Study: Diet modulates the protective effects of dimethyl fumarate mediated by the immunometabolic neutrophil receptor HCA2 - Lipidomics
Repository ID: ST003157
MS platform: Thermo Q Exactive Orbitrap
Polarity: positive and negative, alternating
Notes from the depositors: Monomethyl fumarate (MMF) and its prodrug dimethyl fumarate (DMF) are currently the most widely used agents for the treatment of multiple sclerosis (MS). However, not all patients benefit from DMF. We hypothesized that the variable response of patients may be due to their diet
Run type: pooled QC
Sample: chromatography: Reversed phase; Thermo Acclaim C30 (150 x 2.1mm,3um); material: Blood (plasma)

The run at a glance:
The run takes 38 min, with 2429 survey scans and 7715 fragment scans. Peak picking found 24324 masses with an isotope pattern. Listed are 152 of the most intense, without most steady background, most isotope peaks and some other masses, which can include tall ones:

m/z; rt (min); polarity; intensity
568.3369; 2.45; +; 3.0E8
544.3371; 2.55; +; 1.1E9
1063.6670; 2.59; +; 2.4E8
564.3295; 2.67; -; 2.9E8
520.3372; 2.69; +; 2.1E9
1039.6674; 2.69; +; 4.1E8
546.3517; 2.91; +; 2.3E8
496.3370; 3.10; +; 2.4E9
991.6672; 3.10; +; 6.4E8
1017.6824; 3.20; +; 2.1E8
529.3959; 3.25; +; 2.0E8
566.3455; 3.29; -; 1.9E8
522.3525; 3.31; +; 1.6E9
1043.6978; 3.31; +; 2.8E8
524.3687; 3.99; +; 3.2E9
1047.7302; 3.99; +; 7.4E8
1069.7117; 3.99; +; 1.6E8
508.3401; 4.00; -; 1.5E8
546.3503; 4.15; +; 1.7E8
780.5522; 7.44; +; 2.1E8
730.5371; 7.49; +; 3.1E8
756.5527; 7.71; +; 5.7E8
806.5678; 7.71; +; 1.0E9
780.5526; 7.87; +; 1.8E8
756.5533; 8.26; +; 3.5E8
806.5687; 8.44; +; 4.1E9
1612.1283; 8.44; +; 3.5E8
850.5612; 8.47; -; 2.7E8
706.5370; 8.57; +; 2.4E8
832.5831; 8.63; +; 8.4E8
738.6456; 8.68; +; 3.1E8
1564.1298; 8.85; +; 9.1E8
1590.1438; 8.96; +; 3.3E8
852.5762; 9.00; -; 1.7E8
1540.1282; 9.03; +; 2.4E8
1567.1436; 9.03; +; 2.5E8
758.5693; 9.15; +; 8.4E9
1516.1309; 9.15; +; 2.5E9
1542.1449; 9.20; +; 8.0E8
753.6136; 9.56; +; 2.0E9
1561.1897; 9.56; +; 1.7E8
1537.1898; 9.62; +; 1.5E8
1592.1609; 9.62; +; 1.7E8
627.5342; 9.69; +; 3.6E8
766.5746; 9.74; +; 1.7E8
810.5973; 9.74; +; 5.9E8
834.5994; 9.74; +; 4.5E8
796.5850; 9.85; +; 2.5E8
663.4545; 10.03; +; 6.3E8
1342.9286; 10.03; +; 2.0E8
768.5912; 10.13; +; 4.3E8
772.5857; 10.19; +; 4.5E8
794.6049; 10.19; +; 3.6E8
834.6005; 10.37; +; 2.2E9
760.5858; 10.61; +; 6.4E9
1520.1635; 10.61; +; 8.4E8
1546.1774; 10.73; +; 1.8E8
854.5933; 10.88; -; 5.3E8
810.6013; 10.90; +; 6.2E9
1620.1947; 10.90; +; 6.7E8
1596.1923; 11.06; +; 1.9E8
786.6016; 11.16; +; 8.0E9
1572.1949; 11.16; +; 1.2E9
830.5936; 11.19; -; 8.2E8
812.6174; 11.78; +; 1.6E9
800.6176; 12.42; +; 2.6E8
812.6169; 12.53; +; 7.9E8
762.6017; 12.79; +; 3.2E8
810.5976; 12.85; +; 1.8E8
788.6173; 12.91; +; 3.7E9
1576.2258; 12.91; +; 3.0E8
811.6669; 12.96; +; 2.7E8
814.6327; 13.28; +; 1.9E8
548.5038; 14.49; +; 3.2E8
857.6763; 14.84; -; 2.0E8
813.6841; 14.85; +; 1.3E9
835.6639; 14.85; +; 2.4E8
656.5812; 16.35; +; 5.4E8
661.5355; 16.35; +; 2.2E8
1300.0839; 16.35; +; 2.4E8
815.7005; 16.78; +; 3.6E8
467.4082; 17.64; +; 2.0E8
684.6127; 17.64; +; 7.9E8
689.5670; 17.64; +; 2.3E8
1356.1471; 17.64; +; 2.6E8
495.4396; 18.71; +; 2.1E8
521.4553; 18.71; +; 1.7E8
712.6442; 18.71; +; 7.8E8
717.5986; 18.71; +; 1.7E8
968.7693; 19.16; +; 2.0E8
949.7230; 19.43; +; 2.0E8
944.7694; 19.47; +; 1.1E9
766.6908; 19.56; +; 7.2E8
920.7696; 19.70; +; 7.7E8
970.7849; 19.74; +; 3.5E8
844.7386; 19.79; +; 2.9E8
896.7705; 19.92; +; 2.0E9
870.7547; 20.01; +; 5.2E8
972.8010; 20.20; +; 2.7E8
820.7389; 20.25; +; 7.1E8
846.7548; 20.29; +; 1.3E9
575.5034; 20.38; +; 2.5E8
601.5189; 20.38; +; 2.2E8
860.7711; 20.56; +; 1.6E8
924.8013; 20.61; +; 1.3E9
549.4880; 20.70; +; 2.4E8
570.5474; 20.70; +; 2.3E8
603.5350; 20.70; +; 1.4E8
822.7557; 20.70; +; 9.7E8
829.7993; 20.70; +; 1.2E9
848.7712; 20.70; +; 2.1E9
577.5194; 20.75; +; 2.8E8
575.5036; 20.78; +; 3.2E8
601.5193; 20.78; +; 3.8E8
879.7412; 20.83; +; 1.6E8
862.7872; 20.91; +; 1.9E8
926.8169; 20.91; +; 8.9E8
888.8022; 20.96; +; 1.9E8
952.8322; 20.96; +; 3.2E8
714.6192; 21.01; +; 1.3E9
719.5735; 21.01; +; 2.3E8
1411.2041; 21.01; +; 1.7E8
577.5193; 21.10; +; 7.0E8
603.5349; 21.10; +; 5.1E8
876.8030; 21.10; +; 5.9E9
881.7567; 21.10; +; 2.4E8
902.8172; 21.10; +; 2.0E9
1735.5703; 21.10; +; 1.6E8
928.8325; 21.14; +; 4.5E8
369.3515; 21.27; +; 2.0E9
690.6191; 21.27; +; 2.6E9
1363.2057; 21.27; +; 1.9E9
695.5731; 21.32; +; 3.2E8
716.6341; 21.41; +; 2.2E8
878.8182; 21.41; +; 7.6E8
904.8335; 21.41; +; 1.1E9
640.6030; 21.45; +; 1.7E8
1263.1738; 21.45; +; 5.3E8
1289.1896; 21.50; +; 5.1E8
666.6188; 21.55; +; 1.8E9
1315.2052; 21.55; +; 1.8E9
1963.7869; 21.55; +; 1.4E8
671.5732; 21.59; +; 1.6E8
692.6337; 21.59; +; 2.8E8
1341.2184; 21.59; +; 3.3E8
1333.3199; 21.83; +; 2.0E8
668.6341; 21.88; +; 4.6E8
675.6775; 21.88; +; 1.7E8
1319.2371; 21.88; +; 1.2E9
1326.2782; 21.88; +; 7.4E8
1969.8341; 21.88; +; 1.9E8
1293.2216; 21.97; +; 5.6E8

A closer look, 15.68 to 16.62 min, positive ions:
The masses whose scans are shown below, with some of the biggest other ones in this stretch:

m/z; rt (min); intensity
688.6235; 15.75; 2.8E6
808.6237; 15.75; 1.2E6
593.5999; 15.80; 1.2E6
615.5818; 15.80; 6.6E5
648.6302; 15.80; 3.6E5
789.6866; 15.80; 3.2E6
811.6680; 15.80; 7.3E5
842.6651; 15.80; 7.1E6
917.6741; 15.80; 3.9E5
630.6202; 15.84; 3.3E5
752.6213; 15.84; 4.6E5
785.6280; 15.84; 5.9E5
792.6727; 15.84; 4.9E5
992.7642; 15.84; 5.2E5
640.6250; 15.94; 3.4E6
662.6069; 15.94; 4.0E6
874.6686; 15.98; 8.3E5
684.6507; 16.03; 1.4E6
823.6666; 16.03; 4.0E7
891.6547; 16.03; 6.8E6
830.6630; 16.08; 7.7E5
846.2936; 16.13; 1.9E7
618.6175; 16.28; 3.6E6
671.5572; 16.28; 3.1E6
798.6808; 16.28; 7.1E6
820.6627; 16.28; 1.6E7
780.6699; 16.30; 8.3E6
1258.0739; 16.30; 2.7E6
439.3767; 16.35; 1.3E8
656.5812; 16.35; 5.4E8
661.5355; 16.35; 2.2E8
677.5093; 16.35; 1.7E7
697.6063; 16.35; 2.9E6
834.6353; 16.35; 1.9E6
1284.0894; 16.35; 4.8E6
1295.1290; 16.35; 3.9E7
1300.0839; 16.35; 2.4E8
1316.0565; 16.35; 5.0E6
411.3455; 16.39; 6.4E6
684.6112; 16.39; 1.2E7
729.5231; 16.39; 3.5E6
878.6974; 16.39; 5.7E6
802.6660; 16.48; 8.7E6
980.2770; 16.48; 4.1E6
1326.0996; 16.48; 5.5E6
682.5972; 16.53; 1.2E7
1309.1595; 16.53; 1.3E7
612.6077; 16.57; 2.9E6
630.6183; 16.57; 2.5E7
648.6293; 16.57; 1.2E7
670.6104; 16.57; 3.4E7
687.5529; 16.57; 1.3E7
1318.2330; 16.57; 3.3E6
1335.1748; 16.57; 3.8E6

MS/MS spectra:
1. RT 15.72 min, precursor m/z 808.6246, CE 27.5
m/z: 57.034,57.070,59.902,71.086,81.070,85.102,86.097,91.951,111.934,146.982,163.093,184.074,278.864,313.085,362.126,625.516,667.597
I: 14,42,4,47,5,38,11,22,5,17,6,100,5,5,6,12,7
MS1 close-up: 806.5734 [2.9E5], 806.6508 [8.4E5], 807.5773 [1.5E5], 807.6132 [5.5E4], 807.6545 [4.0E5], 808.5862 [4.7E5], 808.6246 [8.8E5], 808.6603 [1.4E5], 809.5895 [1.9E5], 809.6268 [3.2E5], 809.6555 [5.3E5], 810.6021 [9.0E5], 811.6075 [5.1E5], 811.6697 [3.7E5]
Fragments with one fitting formula: 86.097 C5H12N+, 85.102 C6H13+, 71.086 C5H11+, 57.070 C4H9+, 57.034 C3H5O+. No confident formula. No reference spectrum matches.

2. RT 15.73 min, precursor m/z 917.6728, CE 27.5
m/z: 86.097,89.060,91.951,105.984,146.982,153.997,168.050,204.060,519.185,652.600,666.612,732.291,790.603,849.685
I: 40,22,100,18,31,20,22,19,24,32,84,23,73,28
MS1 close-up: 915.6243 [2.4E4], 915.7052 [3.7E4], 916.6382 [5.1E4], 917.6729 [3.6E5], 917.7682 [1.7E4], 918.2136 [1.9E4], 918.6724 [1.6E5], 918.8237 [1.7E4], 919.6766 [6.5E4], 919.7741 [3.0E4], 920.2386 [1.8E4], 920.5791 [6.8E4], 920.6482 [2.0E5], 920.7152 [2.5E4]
Fragments with one fitting formula: 89.060 C4H9O2+, 86.097 C5H12N+. Commonly read as 89.060 (polyethylene glycol unit), 86.097 (leucine or isoleucine immonium), though other structures fit. No confident formula. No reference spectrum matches.

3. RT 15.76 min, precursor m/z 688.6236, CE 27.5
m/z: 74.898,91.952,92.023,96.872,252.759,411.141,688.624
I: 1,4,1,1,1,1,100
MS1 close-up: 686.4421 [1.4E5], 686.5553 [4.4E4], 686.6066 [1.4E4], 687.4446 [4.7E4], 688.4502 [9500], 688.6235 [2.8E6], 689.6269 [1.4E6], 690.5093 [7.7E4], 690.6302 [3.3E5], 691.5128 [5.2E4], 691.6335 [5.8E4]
Composition C42H83NNaO4+; not identified further. Another ion of the same compound would help confirm this.

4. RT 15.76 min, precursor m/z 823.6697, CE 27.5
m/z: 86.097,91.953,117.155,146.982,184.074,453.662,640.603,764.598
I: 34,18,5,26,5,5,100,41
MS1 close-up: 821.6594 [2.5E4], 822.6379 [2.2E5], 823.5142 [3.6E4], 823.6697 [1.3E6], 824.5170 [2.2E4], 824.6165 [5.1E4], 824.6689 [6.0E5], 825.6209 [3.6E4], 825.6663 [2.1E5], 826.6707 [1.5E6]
C46H93N2NaO6P+; most likely C46H93N2O6P as [M+Na]+. No structure assigned. This scan alone may not settle the call.
Peak assignments:
- 764.598 = C43H84NNaO6P+ (C3H9N lost)
- 146.982 = C2H5NaO4P+
- 86.097 = C5H12N+

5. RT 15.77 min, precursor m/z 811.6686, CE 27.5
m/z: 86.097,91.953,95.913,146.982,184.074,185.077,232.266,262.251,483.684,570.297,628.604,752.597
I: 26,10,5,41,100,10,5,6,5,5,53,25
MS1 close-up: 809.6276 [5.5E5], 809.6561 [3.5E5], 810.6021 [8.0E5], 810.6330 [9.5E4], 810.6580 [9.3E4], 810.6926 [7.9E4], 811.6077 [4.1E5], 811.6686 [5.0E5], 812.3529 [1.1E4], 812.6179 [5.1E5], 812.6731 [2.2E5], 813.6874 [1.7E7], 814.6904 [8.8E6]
Composition C45H93N2NaO6P+; not identified further. Class: Sphingolipids. Another ion of the same compound would help confirm this.
Peak assignments:
- 752.597 = C42H84NNaO6P+ (C3H9N lost)
- 262.251 = C16H33NNa+
- 146.982 = C2H5NaO4P+
- 86.097 = C5H12N+

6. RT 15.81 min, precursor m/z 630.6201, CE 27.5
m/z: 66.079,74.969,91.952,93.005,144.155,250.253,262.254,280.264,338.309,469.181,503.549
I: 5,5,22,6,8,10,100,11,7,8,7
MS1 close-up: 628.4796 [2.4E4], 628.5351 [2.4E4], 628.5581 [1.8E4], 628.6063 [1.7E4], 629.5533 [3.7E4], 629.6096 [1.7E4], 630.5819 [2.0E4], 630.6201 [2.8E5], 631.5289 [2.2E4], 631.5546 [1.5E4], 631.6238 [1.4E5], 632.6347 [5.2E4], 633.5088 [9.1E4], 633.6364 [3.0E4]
A weak lead: Cer 42:2;O2, C42H81NO3, [M+H-H2O]+. This scan alone may not settle the call.
Peak assignments:
- 338.309 = C21H40NO2+
- 280.264 = C18H34NO+
- 262.254 = C18H32N+
- 250.253 = C17H32N+

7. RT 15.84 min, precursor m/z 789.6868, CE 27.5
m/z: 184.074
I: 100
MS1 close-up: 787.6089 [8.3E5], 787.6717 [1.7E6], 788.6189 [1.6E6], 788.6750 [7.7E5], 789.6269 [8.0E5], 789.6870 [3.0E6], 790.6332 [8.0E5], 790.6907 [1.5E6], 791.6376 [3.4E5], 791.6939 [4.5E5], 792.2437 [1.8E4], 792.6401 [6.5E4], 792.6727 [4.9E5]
Fragments are those of a sphingomyelin. Mass fits SM 40:0;O2, C45H93N2O6P, as [M+H]+.
Peak assignments:
- 184.074 = C5H15NO4P+

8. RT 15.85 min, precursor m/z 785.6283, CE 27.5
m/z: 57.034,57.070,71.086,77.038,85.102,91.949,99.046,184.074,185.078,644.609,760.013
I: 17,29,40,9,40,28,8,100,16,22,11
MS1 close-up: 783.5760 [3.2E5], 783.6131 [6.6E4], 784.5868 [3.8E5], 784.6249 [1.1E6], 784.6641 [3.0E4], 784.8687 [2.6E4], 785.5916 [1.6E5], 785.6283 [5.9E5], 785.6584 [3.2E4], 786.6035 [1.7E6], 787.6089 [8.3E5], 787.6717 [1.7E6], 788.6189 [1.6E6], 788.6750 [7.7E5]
Losses from the precursor: C2H8NO4P to 644.609. Fragments with one fitting formula: 99.046 C5H7O2+, 85.102 C6H13+, 71.086 C5H11+, 57.070 C4H9+, 57.034 C3H5O+. No confident formula. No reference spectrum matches.

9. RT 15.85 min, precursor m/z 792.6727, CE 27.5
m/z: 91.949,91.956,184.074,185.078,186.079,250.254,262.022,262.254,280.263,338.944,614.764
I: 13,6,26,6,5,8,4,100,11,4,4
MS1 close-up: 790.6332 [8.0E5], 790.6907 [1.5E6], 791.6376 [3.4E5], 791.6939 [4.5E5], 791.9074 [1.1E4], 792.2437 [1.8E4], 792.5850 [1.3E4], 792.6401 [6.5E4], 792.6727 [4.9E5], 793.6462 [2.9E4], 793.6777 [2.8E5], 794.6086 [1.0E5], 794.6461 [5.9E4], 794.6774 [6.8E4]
Probably HexCer 42:2;O2, C48H91NO8, as [M+H-H2O]+.
Peak assignments:
- 280.263 = C18H34NO+
- 262.254 = C18H32N+
- 250.254 = C17H32N+

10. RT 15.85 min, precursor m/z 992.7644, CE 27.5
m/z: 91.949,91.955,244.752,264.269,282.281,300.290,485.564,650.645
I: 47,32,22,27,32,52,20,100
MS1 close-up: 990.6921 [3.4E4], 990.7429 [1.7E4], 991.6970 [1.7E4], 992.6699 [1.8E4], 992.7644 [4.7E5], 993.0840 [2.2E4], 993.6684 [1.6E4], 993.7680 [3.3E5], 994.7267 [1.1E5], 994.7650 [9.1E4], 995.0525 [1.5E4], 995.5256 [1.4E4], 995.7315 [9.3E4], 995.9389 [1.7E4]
C54H106NO14+; most likely C54H105NO14 as [M+H]+. No structure assigned. Class: Sphingolipids. This scan alone may not settle the call.
Peak assignments:
- 650.645 = C42H84NO3+
- 300.290 = C18H38NO2+
- 282.281 = C18H36NO+
- 264.269 = C18H34N+

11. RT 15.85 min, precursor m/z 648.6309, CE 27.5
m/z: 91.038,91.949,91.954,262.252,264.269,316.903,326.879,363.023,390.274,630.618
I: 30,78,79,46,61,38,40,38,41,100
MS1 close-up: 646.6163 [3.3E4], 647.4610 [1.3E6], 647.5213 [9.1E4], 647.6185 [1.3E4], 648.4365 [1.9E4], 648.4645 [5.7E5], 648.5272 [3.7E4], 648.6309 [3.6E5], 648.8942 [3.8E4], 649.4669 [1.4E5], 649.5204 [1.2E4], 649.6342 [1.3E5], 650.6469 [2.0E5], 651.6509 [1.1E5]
Comes out with scan 6, and the two masses fit one molecule, C42H81NO3, as [M+H-H2O]+ there and [M+H]+ here. Probably Cer 42:2;O2, C42H81NO3, as [M+H]+. The spectrum may be mixed.

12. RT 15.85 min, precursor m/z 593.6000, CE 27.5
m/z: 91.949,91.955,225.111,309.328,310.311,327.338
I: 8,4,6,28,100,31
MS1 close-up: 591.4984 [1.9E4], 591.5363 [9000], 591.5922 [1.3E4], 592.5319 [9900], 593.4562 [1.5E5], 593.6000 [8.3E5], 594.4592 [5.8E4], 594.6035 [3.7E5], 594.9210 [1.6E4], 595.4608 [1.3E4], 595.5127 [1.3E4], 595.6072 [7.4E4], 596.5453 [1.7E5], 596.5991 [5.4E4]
[M+H]+ of C38H76N2O2; probably CCCCCCCCCCCCCCCCCC(=O)NCCNC(=O)CCCCCCCCCCCCCCCCC or a near isomer. Class: Fatty Acyls.
Peak assignments:
- 327.338 = C20H43N2O+
- 310.311 = C20H40NO+
- 309.328 = C20H41N2+

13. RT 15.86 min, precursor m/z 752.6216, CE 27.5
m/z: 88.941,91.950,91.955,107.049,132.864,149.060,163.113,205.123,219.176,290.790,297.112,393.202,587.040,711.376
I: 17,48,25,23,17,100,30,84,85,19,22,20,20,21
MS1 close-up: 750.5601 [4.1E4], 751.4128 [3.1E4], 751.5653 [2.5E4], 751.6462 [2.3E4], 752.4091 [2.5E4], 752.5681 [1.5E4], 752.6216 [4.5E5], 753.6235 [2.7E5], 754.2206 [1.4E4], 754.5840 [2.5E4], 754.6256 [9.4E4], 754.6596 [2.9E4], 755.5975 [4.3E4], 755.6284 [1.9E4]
Best ion formula, uncertain: C48H82NO5+. This scan alone may not settle the call.
Peak assignments:
- 297.112 = C18H17O4+
- 219.176 = C15H23O+
- 205.123 = C13H17O2+
- 163.113 = C11H15O+
- 149.060 = C9H9O2+
- 107.049 = C7H7O+

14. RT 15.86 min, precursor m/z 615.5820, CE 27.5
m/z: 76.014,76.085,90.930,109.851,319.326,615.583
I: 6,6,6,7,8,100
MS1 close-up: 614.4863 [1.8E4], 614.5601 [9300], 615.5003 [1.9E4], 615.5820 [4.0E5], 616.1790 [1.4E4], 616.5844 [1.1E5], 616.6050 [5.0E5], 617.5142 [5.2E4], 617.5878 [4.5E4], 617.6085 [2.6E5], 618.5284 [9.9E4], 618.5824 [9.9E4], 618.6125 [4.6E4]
Elutes with scan 12, and together they fit one molecule, C38H76N2O2, as [M+H]+ there and [M+Na]+ here. So this ion is probably C38H76N2NaO2+.

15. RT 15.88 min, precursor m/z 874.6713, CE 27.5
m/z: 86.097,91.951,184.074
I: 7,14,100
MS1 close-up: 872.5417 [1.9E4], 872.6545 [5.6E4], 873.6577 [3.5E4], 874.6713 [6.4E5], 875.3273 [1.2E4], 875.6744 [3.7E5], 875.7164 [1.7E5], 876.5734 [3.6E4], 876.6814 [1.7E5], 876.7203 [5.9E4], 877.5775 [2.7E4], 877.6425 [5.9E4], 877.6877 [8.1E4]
Lipid PC O-44:7 (C52H92NO7P, [M+H]+); chains and positions are not fixed.
Peak assignments:
- 184.074 = C5H15NO4P+
- 86.097 = C5H12N+

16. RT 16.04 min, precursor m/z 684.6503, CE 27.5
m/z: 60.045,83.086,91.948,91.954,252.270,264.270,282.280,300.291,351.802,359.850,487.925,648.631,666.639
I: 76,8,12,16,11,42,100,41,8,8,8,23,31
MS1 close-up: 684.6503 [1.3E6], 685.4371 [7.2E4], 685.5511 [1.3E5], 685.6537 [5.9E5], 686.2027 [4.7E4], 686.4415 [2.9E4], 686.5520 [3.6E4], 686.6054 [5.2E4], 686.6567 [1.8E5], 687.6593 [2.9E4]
Composition C42H86NO5+; not identified further. Class: Sphingolipids.
Peak assignments:
- 666.639 = C42H84NO4+ (H2O lost)
- 648.631 = C42H82NO3+ (2 H2O lost)
- 300.291 = C18H38NO2+
- 282.280 = C18H36NO+
- 264.270 = C18H34N+
- 252.270 = C17H34N+
- 83.086 = C6H11+
- 60.045 = C2H6NO+

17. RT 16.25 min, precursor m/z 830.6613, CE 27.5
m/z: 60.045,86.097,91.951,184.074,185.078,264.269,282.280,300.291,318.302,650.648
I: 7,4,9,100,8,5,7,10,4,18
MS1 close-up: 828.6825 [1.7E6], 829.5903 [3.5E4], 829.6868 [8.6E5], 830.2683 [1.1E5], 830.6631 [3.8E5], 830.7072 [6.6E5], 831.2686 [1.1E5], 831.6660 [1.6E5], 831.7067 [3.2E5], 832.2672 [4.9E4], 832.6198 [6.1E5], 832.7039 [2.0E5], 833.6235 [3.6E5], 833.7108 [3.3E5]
Lipid PC 39:1 (C47H92NO8P, [M+H]+); chains and positions are not fixed.
Peak assignments:
- 650.648 = C42H84NO3+
- 318.302 = C18H40NO3+
- 300.291 = C18H38NO2+
- 282.280 = C18H36NO+
- 264.269 = C18H34N+
- 184.074 = C5H15NO4P+
- 86.097 = C5H12N+
- 60.045 = C2H6NO+

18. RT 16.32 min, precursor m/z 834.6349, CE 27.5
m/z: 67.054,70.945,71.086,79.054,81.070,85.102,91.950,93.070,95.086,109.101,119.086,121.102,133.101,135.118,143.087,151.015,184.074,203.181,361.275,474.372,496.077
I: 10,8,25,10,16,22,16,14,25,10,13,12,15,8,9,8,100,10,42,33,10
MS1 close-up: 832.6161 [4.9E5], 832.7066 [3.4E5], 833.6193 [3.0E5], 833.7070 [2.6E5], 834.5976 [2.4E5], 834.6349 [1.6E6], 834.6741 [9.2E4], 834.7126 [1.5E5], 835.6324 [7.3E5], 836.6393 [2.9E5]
Composition C49H89NO7P+; not identified further. Class: Glycerophospholipids.
Peak assignments:
- 474.372 = C26H53NO4P+
- 361.275 = C23H37O3+
- 203.181 = C15H23+
- 184.074 = C5H15NO4P+
- 143.087 = C11H11+
- 135.118 = C10H15+
- 133.101 = C10H13+
- 121.102 = C9H13+
- 119.086 = C9H11+
- 109.101 = C8H13+
- 95.086 = C7H11+
- 93.070 = C7H9+
- 85.102 = C6H13+
- 81.070 = C6H9+
- 79.054 = C6H7+
- 71.086 = C5H11+
- 67.054 = C5H7+

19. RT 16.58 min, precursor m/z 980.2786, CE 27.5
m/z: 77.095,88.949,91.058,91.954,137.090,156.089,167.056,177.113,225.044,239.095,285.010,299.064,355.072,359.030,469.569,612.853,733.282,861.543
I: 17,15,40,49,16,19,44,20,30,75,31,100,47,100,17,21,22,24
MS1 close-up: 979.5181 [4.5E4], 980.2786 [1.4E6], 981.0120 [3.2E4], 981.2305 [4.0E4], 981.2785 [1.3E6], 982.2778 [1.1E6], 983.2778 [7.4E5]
Reads as siloxane background ion.

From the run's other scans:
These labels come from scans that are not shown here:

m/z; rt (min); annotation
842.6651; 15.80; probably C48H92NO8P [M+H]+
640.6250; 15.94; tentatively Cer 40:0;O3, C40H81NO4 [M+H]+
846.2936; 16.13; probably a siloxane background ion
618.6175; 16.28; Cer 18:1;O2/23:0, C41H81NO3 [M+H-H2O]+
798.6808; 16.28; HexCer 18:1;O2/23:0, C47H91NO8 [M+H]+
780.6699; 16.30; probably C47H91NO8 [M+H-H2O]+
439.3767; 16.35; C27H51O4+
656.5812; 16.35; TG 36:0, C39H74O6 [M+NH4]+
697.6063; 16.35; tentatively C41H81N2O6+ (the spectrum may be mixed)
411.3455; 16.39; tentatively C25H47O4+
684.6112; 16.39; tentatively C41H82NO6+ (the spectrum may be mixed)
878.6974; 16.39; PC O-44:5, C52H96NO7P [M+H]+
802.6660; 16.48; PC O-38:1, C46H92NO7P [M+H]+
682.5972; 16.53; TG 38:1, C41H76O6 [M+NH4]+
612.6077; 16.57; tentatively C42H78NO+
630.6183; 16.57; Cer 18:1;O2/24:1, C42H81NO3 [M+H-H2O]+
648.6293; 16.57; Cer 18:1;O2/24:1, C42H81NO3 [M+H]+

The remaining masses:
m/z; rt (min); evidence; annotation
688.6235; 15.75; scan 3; probably C42H83NNaO4+
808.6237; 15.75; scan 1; not assigned
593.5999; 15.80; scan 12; likely CCCCCCCCCCCCCCCCCC(=O)NCCNC(=O)CCCCCCCCCCCCCCCCC or an isomer, C38H76N2O2 [M+H]+, usually a lab contaminant
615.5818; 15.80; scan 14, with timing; probably [M+Na]+ of the molecule that gives 593.5999 (C38H76N2O2), usually a lab contaminant
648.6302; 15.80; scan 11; likely Cer 42:2;O2, C42H81NO3 [M+H]+ (the spectrum may be mixed)
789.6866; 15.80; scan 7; SM 40:0;O2, C45H93N2O6P [M+H]+
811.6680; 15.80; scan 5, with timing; probably [M+Na]+ of the molecule that gives 789.6866 (SM 40:0;O2)
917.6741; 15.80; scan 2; not assigned
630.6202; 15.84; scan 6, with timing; probably [M+H-H2O]+ of the molecule that gives 648.6302 (likely Cer 42:2;O2)
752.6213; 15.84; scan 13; tentatively C48H82NO5+
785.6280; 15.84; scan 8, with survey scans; probably an isotope peak of 784.6244
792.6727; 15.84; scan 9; likely HexCer 42:2;O2, C48H91NO8 [M+H-H2O]+
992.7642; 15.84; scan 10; probably C54H105NO14 [M+H]+
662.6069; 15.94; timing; probably [M+Na]+ of the molecule that gives 640.6250 (tentatively Cer 40:0;O3)
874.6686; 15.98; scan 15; PC O-44:7, C52H92NO7P [M+H]+
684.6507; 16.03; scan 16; C42H86NO5+
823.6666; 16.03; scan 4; probably C46H93N2O6P [M+Na]+
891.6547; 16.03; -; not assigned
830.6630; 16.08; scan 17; PC 39:1, C47H92NO8P [M+H]+
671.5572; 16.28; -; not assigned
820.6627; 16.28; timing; probably [M+Na]+ of the molecule that gives 798.6808 (HexCer 18:1;O2/23:0)
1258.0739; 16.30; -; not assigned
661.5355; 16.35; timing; probably [M+Na]+ of the molecule that gives 656.5812 (TG 36:0)
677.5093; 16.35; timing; probably [M+K]+ of the molecule that gives 656.5812 (TG 36:0)
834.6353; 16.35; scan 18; C49H89NO7P+
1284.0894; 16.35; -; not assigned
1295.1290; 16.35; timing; probably [2M+NH4]+ of the molecule that gives 656.5812 (TG 36:0)
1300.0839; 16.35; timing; probably [2M+Na]+ of the molecule that gives 656.5812 (TG 36:0)
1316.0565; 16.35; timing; probably [2M+K]+ of the molecule that gives 656.5812 (TG 36:0)
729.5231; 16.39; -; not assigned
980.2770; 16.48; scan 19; probably a siloxane background ion
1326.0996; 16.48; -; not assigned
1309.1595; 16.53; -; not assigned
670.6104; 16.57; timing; probably [M+Na]+ of the molecule that gives 648.6293 (Cer 18:1;O2/24:1)
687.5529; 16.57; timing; probably [M+Na]+ of the molecule that gives 682.5972 (TG 38:1)
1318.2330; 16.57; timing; probably [2M+Na]+ of the molecule that gives 648.6293 (Cer 18:1;O2/24:1)
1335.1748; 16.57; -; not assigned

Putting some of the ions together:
- At 15.80 min, 2 masses probably come from one molecule, SM 40:0;O2 (C45H93N2O6P): 789.6866 [M+H]+ and 811.6680 [M+Na]+.
- At 15.80 min, 2 masses probably come from one molecule, likely CCCCCCCCCCCCCCCCCC(=O)NCCNC(=O)CCCCCCCCCCCCCCCCC or an isomer (C38H76N2O2), usually a lab contaminant: 593.5999 [M+H]+ and 615.5818 [M+Na]+.
- At 15.80 min, 2 masses probably come from one molecule, likely Cer 42:2;O2 (C42H81NO3): 648.6302 [M+H]+ and 630.6202 [M+H-H2O]+.
- At 15.94 min, 2 masses probably come from one molecule, tentatively Cer 40:0;O3 (C40H81NO4): 640.6250 [M+H]+ and 662.6069 [M+Na]+.
- At 16.28 min, 2 masses probably come from one molecule, HexCer 18:1;O2/23:0 (C47H91NO8): 798.6808 [M+H]+ and 820.6627 [M+Na]+.
- At 16.35 min, 6 masses probably come from one molecule, TG 36:0 (C39H74O6): 656.5812 [M+NH4]+, 661.5355 [M+Na]+, 677.5093 [M+K]+, 1300.0839 [2M+Na]+, 1295.1290 [2M+NH4]+ and 1316.0565 [2M+K]+.
- At 16.53 min, 2 masses probably come from one molecule, TG 38:1 (C41H76O6): 682.5972 [M+NH4]+ and 687.5529 [M+Na]+.
- At 16.57 min, 3 masses probably come from one molecule, Cer 18:1;O2/24:1 (C42H81NO3): 648.6293 [M+H]+, 670.6104 [M+Na]+ and 1318.2330 [2M+Na]+.